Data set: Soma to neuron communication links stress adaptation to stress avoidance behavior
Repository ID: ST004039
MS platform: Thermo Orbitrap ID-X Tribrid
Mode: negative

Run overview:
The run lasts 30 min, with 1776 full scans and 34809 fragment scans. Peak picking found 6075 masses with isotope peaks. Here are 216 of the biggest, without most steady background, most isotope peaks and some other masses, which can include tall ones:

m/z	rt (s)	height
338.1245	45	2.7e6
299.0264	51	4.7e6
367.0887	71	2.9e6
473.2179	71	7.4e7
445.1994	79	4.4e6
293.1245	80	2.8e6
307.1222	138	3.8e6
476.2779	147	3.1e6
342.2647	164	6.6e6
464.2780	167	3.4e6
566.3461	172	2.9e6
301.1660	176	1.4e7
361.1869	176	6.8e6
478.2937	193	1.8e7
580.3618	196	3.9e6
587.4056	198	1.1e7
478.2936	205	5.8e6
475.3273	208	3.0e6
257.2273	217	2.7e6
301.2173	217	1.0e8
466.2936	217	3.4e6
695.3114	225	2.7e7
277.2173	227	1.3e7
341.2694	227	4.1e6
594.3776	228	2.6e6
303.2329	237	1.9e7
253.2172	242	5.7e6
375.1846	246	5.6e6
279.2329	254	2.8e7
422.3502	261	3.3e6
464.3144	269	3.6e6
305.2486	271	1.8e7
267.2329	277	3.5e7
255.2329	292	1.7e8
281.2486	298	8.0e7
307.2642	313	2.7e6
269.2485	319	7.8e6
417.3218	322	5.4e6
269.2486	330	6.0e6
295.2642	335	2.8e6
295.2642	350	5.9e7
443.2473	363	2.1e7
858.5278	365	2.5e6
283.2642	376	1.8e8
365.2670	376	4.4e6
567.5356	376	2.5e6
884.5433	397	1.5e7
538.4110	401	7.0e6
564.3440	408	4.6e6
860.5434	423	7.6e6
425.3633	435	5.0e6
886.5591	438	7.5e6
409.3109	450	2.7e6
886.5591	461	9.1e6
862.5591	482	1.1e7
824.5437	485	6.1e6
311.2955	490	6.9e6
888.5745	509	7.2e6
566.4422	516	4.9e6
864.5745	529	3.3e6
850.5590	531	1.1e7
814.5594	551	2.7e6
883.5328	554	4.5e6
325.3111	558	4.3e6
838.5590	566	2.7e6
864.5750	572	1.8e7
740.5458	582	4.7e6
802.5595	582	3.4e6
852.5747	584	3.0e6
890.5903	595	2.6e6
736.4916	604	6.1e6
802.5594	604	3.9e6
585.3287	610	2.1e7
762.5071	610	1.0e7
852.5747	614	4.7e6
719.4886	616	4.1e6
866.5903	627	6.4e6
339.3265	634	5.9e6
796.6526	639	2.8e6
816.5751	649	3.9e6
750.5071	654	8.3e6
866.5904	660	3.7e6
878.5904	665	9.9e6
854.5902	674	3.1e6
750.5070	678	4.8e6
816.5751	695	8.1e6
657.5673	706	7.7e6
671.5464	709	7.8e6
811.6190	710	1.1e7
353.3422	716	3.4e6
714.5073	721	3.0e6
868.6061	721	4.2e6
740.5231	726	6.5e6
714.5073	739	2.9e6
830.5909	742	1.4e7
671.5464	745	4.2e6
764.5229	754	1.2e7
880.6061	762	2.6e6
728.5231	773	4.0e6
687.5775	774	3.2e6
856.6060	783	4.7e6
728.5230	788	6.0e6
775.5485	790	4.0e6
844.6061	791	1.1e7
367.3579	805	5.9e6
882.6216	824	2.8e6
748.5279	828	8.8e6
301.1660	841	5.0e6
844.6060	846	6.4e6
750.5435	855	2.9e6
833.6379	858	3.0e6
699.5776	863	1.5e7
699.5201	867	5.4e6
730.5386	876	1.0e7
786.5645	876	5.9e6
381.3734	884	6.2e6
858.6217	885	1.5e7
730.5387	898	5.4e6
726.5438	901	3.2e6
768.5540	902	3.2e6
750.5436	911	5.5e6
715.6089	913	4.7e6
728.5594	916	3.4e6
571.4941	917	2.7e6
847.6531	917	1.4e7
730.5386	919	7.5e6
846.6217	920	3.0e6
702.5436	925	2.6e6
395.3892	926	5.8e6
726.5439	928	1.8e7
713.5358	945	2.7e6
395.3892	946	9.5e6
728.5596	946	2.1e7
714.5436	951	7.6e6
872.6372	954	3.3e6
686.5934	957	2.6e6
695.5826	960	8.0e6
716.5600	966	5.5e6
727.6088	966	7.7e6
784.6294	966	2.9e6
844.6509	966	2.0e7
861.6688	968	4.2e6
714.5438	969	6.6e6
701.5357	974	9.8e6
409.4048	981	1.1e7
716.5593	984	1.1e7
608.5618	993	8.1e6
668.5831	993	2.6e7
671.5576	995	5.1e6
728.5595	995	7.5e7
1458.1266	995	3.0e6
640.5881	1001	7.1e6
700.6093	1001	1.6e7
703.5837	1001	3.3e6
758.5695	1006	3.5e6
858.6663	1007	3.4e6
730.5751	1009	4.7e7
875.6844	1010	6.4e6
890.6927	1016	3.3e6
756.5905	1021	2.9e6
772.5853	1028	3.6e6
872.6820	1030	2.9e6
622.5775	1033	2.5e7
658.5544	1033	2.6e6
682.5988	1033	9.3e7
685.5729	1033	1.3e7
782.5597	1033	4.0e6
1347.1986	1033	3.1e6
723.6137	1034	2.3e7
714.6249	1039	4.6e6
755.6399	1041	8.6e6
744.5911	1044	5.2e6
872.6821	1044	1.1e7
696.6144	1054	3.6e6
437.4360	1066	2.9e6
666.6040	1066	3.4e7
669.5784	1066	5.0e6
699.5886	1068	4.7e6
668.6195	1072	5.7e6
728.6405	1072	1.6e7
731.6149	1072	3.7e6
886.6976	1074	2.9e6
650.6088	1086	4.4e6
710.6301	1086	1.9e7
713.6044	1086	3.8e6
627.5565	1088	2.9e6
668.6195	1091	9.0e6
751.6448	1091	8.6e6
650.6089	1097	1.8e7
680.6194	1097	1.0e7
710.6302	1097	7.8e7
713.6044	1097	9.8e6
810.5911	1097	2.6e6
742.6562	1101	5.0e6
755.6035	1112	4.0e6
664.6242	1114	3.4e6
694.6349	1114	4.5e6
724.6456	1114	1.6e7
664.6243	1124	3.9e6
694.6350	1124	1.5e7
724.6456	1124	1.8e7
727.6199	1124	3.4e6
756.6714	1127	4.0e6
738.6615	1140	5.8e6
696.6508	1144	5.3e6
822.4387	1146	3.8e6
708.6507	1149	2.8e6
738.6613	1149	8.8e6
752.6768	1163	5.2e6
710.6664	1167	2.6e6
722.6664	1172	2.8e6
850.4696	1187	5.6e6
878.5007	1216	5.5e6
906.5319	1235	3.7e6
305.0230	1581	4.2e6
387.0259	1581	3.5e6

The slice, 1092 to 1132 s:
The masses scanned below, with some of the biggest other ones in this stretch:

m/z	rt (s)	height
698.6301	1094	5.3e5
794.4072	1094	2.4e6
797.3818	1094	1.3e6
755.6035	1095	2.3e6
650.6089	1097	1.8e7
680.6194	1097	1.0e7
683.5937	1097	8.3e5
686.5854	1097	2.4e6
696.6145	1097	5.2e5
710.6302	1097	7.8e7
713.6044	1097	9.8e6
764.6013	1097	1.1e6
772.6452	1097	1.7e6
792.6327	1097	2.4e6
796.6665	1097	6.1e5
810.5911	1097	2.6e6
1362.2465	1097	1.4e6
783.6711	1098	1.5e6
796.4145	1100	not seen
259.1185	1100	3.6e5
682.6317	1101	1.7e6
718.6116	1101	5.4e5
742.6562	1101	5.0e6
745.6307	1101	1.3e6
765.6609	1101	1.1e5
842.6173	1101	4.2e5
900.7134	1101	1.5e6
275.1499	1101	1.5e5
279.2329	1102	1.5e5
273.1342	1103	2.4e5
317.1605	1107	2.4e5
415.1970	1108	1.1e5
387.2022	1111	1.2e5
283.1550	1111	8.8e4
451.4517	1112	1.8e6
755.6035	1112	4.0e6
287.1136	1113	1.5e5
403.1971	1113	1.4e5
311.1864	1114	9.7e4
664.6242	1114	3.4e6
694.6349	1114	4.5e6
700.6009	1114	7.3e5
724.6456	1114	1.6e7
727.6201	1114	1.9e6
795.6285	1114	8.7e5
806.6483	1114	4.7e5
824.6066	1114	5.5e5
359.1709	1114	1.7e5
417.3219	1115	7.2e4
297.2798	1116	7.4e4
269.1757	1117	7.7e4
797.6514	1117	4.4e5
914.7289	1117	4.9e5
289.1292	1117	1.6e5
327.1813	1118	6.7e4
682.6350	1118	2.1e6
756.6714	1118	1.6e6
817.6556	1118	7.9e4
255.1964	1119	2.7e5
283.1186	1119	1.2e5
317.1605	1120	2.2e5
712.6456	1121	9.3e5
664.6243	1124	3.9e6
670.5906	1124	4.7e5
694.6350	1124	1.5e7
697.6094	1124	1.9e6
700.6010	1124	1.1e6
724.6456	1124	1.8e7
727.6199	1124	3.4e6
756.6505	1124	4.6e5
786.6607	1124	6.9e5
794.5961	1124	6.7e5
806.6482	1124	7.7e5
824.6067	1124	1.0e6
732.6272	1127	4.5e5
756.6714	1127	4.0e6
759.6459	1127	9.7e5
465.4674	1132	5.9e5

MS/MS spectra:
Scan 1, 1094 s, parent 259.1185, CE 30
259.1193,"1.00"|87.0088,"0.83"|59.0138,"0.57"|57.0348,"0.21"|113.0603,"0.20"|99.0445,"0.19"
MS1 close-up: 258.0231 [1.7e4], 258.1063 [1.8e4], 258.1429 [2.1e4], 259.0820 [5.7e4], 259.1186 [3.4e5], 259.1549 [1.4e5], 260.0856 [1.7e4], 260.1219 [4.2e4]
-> Composition C12H19O6-; not identified further. Confidence 0.99.
Annotated peaks:
- 259.1193 C12H19O6- (precursor)
- 113.0603 C6H9O2- (C6H10O4 lost)
- 99.0445 C5H7O2- (C7H12O4 lost)
- 87.0088 C3H3O3- (C9H16O3 lost)
- 59.0138 C2H3O2-
- 57.0348 C3H5O-

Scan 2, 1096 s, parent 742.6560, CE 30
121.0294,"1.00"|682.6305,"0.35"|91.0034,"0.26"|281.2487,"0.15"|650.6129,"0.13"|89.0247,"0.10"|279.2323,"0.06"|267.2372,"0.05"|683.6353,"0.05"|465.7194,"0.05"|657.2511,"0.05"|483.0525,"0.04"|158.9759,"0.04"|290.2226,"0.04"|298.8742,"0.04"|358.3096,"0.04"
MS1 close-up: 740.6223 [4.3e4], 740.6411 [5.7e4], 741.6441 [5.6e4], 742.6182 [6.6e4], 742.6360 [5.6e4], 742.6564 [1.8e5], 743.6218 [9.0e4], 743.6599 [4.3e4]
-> Lipid Cer 42:0;O4 (C42H85NO5, [M+CH3COO]-); chains and positions are not fixed. Confidence 0.94.
Annotated peaks:
- 281.2487 C18H33O2-
- 279.2323 C18H31O2-
- 121.0294 C7H5O2-
- 91.0034 C2H3O4-
- 89.0247 C3H5O3-

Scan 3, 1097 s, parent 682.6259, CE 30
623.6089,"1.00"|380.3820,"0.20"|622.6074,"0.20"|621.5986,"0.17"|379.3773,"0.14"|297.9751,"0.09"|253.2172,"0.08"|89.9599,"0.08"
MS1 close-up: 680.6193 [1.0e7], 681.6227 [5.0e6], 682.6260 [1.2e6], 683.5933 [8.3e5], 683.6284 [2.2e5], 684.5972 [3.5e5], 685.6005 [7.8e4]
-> Reads as inorganic or metal-containing ion. Confidence 0.80.

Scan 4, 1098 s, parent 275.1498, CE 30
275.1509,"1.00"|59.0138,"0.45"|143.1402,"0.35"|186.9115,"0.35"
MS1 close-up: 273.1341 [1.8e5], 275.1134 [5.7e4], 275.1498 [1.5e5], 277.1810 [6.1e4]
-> Tentative composition C13H23O6-.

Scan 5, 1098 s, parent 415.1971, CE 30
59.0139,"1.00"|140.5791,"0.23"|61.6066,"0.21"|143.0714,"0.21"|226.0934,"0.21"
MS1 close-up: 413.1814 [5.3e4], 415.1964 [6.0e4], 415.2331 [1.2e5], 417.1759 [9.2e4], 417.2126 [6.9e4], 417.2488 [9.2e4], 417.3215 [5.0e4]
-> Composition C20H31O9-; not identified further. A better scan would help confirm this. Confidence 0.91. The spectrum may be mixed.
Annotated peaks:
- 143.0714 C7H11O3-
- 59.0139 C2H3O2-

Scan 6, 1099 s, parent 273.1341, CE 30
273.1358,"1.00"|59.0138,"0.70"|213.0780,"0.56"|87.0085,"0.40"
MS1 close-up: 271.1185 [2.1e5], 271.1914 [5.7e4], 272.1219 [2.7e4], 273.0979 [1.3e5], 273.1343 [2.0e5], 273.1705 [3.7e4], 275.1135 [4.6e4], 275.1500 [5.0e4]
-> Composition C13H21O6-; not identified further. Confidence 0.99.
Annotated peaks:
- 273.1358 C13H21O6- (precursor)
- 87.0085 C3H3O3- (C10H18O3 lost)
- 59.0138 C2H3O2-

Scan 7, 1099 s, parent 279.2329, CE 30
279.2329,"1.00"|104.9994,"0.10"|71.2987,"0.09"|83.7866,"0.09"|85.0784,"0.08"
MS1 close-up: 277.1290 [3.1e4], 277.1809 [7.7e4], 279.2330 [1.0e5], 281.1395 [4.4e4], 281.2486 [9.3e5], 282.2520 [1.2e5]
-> Composition C18H31O2-; not identified further. May be an in-source fragment.

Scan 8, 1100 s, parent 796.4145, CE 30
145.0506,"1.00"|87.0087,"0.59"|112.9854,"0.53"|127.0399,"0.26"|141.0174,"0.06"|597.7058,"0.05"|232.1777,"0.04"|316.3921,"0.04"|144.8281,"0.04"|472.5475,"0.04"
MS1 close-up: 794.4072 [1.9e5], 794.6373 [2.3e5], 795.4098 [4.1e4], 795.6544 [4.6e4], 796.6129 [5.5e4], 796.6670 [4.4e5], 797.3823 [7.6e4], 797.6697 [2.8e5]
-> No annotation.

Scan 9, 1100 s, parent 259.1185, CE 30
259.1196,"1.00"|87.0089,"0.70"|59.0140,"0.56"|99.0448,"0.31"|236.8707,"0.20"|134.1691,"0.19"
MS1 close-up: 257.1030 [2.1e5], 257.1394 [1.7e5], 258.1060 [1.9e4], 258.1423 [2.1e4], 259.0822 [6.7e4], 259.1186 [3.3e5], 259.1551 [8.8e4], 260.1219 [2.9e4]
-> Composition C12H19O6-; not identified further. Confidence 0.97.
Structure candidates for C12H20O6 [M-H]-, most likely first:
- 8-[(2S,4S)-2,4-dihydroxy-3-oxooxolan-2-yl]octanoic acid, O=C(O)CCCCCCCC1(O)OCC(O)C1=O: 9%
- 2,4-dihydroxy-2,4-dimethyl-3,5-dioxodecanoic acid, CCCCCC(=O)C(C)(O)C(=O)C(C)(O)C(=O)O: 4%
- 3,5,6,7,8-pentahydroxy-2,9-dimethyldeca-2,8-dien-4-one, CC(C)=C(O)C(=O)C(O)C(O)C(O)C(O)=C(C)C: 4%
- none of these: 83%
Annotated peaks:
- 259.1196 C12H19O6- (precursor)
- 99.0448 C5H7O2- (C7H12O4 lost)
- 87.0089 C3H3O3- (C9H16O3 lost)
- 59.0140 C2H3O2-

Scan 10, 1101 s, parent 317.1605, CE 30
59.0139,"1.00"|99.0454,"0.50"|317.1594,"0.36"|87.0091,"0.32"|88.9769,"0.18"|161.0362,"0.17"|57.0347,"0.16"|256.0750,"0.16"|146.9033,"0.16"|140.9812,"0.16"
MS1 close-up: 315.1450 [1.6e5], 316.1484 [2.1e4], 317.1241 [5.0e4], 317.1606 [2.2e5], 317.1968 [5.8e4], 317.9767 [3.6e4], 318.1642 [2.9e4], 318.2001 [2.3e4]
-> Composition C15H25O7-; not identified further. Confidence 0.94.
Annotated peaks:
- 317.1594 C15H25O7- (precursor)
- 99.0454 C5H7O2-
- 87.0091 C3H3O3-
- 59.0139 C2H3O2-
- 57.0347 C3H5O-

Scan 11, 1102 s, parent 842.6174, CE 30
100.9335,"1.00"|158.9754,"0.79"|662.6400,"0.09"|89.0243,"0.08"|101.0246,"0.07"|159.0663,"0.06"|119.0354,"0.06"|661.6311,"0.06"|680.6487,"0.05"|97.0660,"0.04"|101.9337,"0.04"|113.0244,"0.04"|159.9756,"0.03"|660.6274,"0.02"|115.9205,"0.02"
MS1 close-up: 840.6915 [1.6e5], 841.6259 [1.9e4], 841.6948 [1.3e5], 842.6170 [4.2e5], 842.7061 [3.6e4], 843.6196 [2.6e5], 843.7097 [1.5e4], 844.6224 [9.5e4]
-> No annotation.

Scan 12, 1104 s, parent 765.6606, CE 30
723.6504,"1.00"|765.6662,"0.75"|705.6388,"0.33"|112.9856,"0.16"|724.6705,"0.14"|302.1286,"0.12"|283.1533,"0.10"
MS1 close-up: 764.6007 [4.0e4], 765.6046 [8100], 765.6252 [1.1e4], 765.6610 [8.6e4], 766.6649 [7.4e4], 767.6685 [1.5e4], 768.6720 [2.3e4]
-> Losses from the precursor: C2H2O to 723.6504, C2H4O2 to 705.6388.

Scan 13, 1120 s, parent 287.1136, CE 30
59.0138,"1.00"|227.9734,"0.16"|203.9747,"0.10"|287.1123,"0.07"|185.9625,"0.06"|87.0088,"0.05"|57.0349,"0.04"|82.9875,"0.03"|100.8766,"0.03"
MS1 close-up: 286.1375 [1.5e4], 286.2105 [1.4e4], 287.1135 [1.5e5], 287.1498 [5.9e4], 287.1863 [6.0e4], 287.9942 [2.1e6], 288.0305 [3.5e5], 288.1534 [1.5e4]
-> Tentative composition C13H19O7-. Confidence 0.56. The spectrum may be mixed.
Annotated peaks:
- 287.1123 C13H19O7- (precursor)
- 87.0088 C3H3O3-
- 59.0138 C2H3O2-
- 57.0349 C3H5O-

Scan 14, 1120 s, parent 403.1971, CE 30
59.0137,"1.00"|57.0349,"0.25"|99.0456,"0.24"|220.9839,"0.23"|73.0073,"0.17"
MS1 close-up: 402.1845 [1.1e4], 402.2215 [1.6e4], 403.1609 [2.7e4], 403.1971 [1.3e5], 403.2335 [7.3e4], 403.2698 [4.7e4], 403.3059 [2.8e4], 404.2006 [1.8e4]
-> Tentative composition C19H31O9-. Confidence 0.64. The spectrum may be mixed.
Annotated peaks:
- 99.0456 C5H7O2-
- 59.0137 C2H3O2-
- 57.0349 C3H5O-

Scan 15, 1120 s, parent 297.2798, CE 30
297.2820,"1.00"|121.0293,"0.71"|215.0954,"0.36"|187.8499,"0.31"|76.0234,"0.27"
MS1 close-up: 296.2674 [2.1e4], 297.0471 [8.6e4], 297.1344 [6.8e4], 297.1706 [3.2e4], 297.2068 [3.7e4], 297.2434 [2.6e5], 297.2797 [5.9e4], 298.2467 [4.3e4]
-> Tentative composition C19H37O2-. A better scan would help confirm this. The spectrum may be mixed.

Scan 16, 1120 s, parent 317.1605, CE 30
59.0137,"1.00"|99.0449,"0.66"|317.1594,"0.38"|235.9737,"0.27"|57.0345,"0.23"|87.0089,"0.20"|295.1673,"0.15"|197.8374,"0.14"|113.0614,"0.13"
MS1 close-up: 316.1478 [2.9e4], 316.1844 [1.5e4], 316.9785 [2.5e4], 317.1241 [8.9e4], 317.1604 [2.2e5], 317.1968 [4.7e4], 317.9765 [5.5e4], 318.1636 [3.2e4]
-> Tentative composition C15H25O7-. Confidence 0.84.
Annotated peaks:
- 317.1594 C15H25O7- (precursor)
- 113.0614 C6H9O2-
- 99.0449 C5H7O2-
- 87.0089 C3H3O3-
- 59.0137 C2H3O2-
- 57.0345 C3H5O-

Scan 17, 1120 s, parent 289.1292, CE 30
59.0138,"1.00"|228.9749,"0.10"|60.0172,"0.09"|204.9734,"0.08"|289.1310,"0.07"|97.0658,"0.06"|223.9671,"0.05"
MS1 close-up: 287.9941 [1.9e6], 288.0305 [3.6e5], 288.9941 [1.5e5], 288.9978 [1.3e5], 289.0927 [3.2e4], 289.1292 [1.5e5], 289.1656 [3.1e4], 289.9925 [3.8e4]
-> Tentative composition C13H21O7-. A better scan would help confirm this. Confidence 0.79. The spectrum may be mixed.
Annotated peaks:
- 289.1310 C13H21O7- (precursor)
- 97.0658 C6H9O- (C7H12O6 lost)
- 59.0138 C2H3O2-

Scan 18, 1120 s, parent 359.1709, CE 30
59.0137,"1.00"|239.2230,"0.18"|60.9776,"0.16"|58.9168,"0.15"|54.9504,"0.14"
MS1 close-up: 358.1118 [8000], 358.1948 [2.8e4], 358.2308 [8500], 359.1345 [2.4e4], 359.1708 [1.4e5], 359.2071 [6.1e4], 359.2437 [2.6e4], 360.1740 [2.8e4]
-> Tentative composition C17H27O8-. Confidence 0.64.
Annotated peaks:
- 59.0137 C2H3O2-

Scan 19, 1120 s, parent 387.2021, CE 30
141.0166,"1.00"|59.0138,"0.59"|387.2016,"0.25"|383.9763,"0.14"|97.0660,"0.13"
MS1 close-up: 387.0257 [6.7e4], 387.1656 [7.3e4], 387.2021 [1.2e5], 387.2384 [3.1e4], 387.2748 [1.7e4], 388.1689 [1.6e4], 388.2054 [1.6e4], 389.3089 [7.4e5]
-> Tentative composition C19H31O8-. A better scan would help confirm this. Some main peaks are unassigned, so the spectrum may be mixed. The spectrum may be mixed.

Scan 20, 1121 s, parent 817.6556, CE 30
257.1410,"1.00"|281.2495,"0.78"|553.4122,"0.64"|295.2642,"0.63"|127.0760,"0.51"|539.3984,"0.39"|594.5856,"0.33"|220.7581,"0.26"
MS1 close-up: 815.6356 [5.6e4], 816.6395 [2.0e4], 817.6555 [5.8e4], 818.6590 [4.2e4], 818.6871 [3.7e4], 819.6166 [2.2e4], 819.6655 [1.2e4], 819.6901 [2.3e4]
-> Tentative composition C50H89O8-. Confidence 0.62.
Annotated peaks:
- 553.4122 C32H57O7-
- 295.2642 C19H35O2-
- 281.2495 C18H33O2-
- 127.0760 C7H11O2-

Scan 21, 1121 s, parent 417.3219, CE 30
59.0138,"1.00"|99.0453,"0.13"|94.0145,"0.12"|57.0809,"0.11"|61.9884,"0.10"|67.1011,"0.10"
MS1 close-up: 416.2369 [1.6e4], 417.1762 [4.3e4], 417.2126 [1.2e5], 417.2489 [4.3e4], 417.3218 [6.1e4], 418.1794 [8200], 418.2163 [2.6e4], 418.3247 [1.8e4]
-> Tentative composition C23H45O6-. Confidence 0.65. The spectrum may be mixed.
Annotated peaks:
- 99.0453 C5H7O2-
- 59.0138 C2H3O2-

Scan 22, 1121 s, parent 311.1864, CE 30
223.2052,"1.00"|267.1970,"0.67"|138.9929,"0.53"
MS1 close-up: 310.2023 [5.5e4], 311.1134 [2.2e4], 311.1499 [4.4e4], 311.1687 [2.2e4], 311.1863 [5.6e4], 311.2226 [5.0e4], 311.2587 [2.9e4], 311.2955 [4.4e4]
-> Tentative composition C17H27O5-. A better scan would help confirm this. The spectrum may be mixed.

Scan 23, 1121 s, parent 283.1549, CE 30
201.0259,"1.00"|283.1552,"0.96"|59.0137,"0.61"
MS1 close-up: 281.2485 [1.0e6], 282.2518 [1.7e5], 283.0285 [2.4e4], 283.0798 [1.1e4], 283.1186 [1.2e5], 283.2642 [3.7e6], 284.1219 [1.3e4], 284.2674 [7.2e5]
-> Composition C15H23O5-; not identified further. This ion alone may not settle the call. The spectrum may be mixed.

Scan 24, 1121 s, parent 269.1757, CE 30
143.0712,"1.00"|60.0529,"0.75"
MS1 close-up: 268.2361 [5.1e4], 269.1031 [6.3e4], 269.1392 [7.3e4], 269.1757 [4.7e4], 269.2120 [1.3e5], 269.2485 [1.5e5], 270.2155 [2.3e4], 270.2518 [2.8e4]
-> Composition C15H25O4-; not identified further. A better scan would help confirm this. Confidence 0.97. The spectrum may be mixed.
Annotated peaks:
- 143.0712 C7H11O3- (C8H14O lost)

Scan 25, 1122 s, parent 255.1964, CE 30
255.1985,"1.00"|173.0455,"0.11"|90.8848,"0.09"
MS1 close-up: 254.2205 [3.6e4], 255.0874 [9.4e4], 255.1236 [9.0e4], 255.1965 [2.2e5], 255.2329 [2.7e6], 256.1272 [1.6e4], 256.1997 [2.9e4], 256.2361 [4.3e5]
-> Tentative composition C15H27O3-. A better scan would help confirm this. The spectrum may be mixed.

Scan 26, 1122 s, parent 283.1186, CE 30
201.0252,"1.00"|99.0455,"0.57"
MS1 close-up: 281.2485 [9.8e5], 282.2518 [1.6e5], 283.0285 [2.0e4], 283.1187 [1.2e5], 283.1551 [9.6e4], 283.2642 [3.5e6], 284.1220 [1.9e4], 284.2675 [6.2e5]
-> Tentative composition C14H19O6-. This ion alone may not settle the call. The spectrum may be mixed.

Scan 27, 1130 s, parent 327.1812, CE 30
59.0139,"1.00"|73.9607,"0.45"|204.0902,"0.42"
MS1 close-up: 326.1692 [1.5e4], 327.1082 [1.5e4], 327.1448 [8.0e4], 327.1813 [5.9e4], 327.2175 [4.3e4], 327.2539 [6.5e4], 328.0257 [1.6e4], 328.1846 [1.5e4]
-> Tentative composition C17H27O6-. Confidence 0.54. The spectrum may be mixed.
Annotated peaks:
- 59.0139 C2H3O2-

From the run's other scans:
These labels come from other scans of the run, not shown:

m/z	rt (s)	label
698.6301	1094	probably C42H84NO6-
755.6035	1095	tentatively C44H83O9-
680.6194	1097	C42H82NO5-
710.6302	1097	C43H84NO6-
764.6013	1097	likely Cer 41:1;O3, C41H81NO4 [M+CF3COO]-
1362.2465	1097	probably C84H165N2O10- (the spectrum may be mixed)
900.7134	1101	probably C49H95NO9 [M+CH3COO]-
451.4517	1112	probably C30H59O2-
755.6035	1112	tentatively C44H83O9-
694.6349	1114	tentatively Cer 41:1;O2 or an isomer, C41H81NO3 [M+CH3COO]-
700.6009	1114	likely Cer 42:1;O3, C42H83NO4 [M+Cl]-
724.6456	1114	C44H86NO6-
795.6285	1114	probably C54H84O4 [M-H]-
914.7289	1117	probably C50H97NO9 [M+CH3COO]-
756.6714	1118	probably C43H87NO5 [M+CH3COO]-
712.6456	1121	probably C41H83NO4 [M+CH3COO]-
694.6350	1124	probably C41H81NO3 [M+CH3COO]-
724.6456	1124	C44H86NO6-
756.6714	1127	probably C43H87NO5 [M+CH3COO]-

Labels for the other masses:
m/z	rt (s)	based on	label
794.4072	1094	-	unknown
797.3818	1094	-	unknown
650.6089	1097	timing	probably [M-H]- of the molecule that gives 764.6013 (likely Cer 41:1;O3)
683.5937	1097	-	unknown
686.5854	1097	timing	probably [M+Cl]- of the molecule that gives 764.6013 (likely Cer 41:1;O3)
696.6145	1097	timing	probably [M+HCOO]- of the molecule that gives 764.6013 (likely Cer 41:1;O3)
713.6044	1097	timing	probably [M+NO3]- of the molecule that gives 764.6013 (likely Cer 41:1;O3)
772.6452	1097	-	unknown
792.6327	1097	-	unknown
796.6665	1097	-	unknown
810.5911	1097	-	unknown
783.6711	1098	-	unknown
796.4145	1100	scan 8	unknown
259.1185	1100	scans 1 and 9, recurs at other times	C12H19O6- (perhaps background, or a peak's tail)
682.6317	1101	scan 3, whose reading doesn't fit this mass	unknown
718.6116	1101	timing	probably [M+Cl]- of the molecule that gives 742.6562 (Cer 42:0;O4)
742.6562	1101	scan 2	Cer 42:0;O4, C42H85NO5 [M+CH3COO]-
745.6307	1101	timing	probably [M+NO3]- of the molecule that gives 742.6562 (Cer 42:0;O4)
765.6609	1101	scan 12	unknown
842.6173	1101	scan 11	unknown
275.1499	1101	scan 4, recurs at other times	tentatively C13H23O6- (perhaps background, or a peak's tail)
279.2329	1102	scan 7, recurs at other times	probably C18H31O2- (perhaps background, or a peak's tail)
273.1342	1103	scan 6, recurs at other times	C13H21O6- (perhaps background, or a peak's tail)
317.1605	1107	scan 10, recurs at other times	C15H25O7- (perhaps background, or a peak's tail)
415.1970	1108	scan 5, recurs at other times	probably C20H31O9- (the spectrum may be mixed) (perhaps background, or a peak's tail)
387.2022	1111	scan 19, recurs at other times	tentatively C19H31O8- (the spectrum may be mixed) (perhaps background, or a peak's tail)
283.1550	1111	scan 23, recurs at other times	probably C15H23O5- (the spectrum may be mixed) (perhaps background, or a peak's tail)
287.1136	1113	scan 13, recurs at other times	tentatively C13H19O7- (the spectrum may be mixed) (perhaps background, or a peak's tail)
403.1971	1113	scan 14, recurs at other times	tentatively C19H31O9- (the spectrum may be mixed) (perhaps background, or a peak's tail)
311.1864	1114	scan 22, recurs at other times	tentatively C17H27O5- (the spectrum may be mixed) (perhaps background, or a peak's tail)
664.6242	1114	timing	probably [M-H]- of the molecule that gives 700.6009 (likely Cer 42:1;O3)
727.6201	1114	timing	probably [M+NO3]- of the molecule that gives 700.6009 (likely Cer 42:1;O3)
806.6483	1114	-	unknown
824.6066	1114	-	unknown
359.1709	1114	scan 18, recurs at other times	tentatively C17H27O8- (perhaps background, or a peak's tail)
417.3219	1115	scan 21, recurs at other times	tentatively C23H45O6- (the spectrum may be mixed) (perhaps background, or a peak's tail)
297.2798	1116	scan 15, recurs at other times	tentatively C19H37O2- (the spectrum may be mixed) (perhaps background, or a peak's tail)
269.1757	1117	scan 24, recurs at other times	probably C15H25O4- (the spectrum may be mixed) (perhaps background, or a peak's tail)
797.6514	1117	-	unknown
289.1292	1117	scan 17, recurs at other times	tentatively C13H21O7- (the spectrum may be mixed) (perhaps background, or a peak's tail)
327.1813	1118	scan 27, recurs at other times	tentatively C17H27O6- (the spectrum may be mixed) (perhaps background, or a peak's tail)
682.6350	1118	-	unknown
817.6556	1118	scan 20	tentatively C50H89O8-
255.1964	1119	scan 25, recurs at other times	tentatively C15H27O3- (the spectrum may be mixed) (perhaps background, or a peak's tail)
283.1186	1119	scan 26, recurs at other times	tentatively C14H19O6- (the spectrum may be mixed) (perhaps background, or a peak's tail)
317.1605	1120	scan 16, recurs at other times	tentatively C15H25O7- (perhaps background, or a peak's tail)
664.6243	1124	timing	probably [M-H]- of the molecule that gives 724.6456 (C42H83NO4)
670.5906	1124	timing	probably [M+Cl]- of the molecule that gives 694.6350 (C41H81NO3)
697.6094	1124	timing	probably [M+NO3]- of the molecule that gives 694.6350 (C41H81NO3)
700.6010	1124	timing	probably [M+Cl]- of the molecule that gives 724.6456 (C42H83NO4)
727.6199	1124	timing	probably [M+NO3]- of the molecule that gives 724.6456 (C42H83NO4)
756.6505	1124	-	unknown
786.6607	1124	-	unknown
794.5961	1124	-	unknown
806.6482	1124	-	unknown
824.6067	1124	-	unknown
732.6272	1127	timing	probably [M+Cl]- of the molecule that gives 756.6714 (C43H87NO5)
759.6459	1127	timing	probably [M+NO3]- of the molecule that gives 756.6714 (C43H87NO5)
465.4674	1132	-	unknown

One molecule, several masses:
- At 1097 s, 5 masses probably come from one molecule, likely Cer 41:1;O3 (C41H81NO4): 764.6013 [M+CF3COO]-, 650.6089 [M-H]-, 696.6145 [M+HCOO]-, 686.5854 [M+Cl]- and 713.6044 [M+NO3]-.
- At 1101 s, 3 masses probably come from one molecule, Cer 42:0;O4 (C42H85NO5): 742.6562 [M+CH3COO]-, 718.6116 [M+Cl]- and 745.6307 [M+NO3]-.
- At 1114 s, 3 masses probably come from one molecule, likely Cer 42:1;O3 (C42H83NO4): 700.6009 [M+Cl]-, 664.6242 [M-H]- and 727.6201 [M+NO3]-.
- At 1124 s, 3 masses probably come from one molecule, C41H81NO3: 694.6350 [M+CH3COO]-, 670.5906 [M+Cl]- and 697.6094 [M+NO3]-.
- At 1124 s, 4 masses probably come from one molecule, C42H83NO4: 724.6456 [M+CH3COO]-, 664.6243 [M-H]-, 700.6010 [M+Cl]- and 727.6199 [M+NO3]-.
- At 1127 s, 3 masses probably come from one molecule, C43H87NO5: 756.6714 [M+CH3COO]-, 732.6272 [M+Cl]- and 759.6459 [M+NO3]-.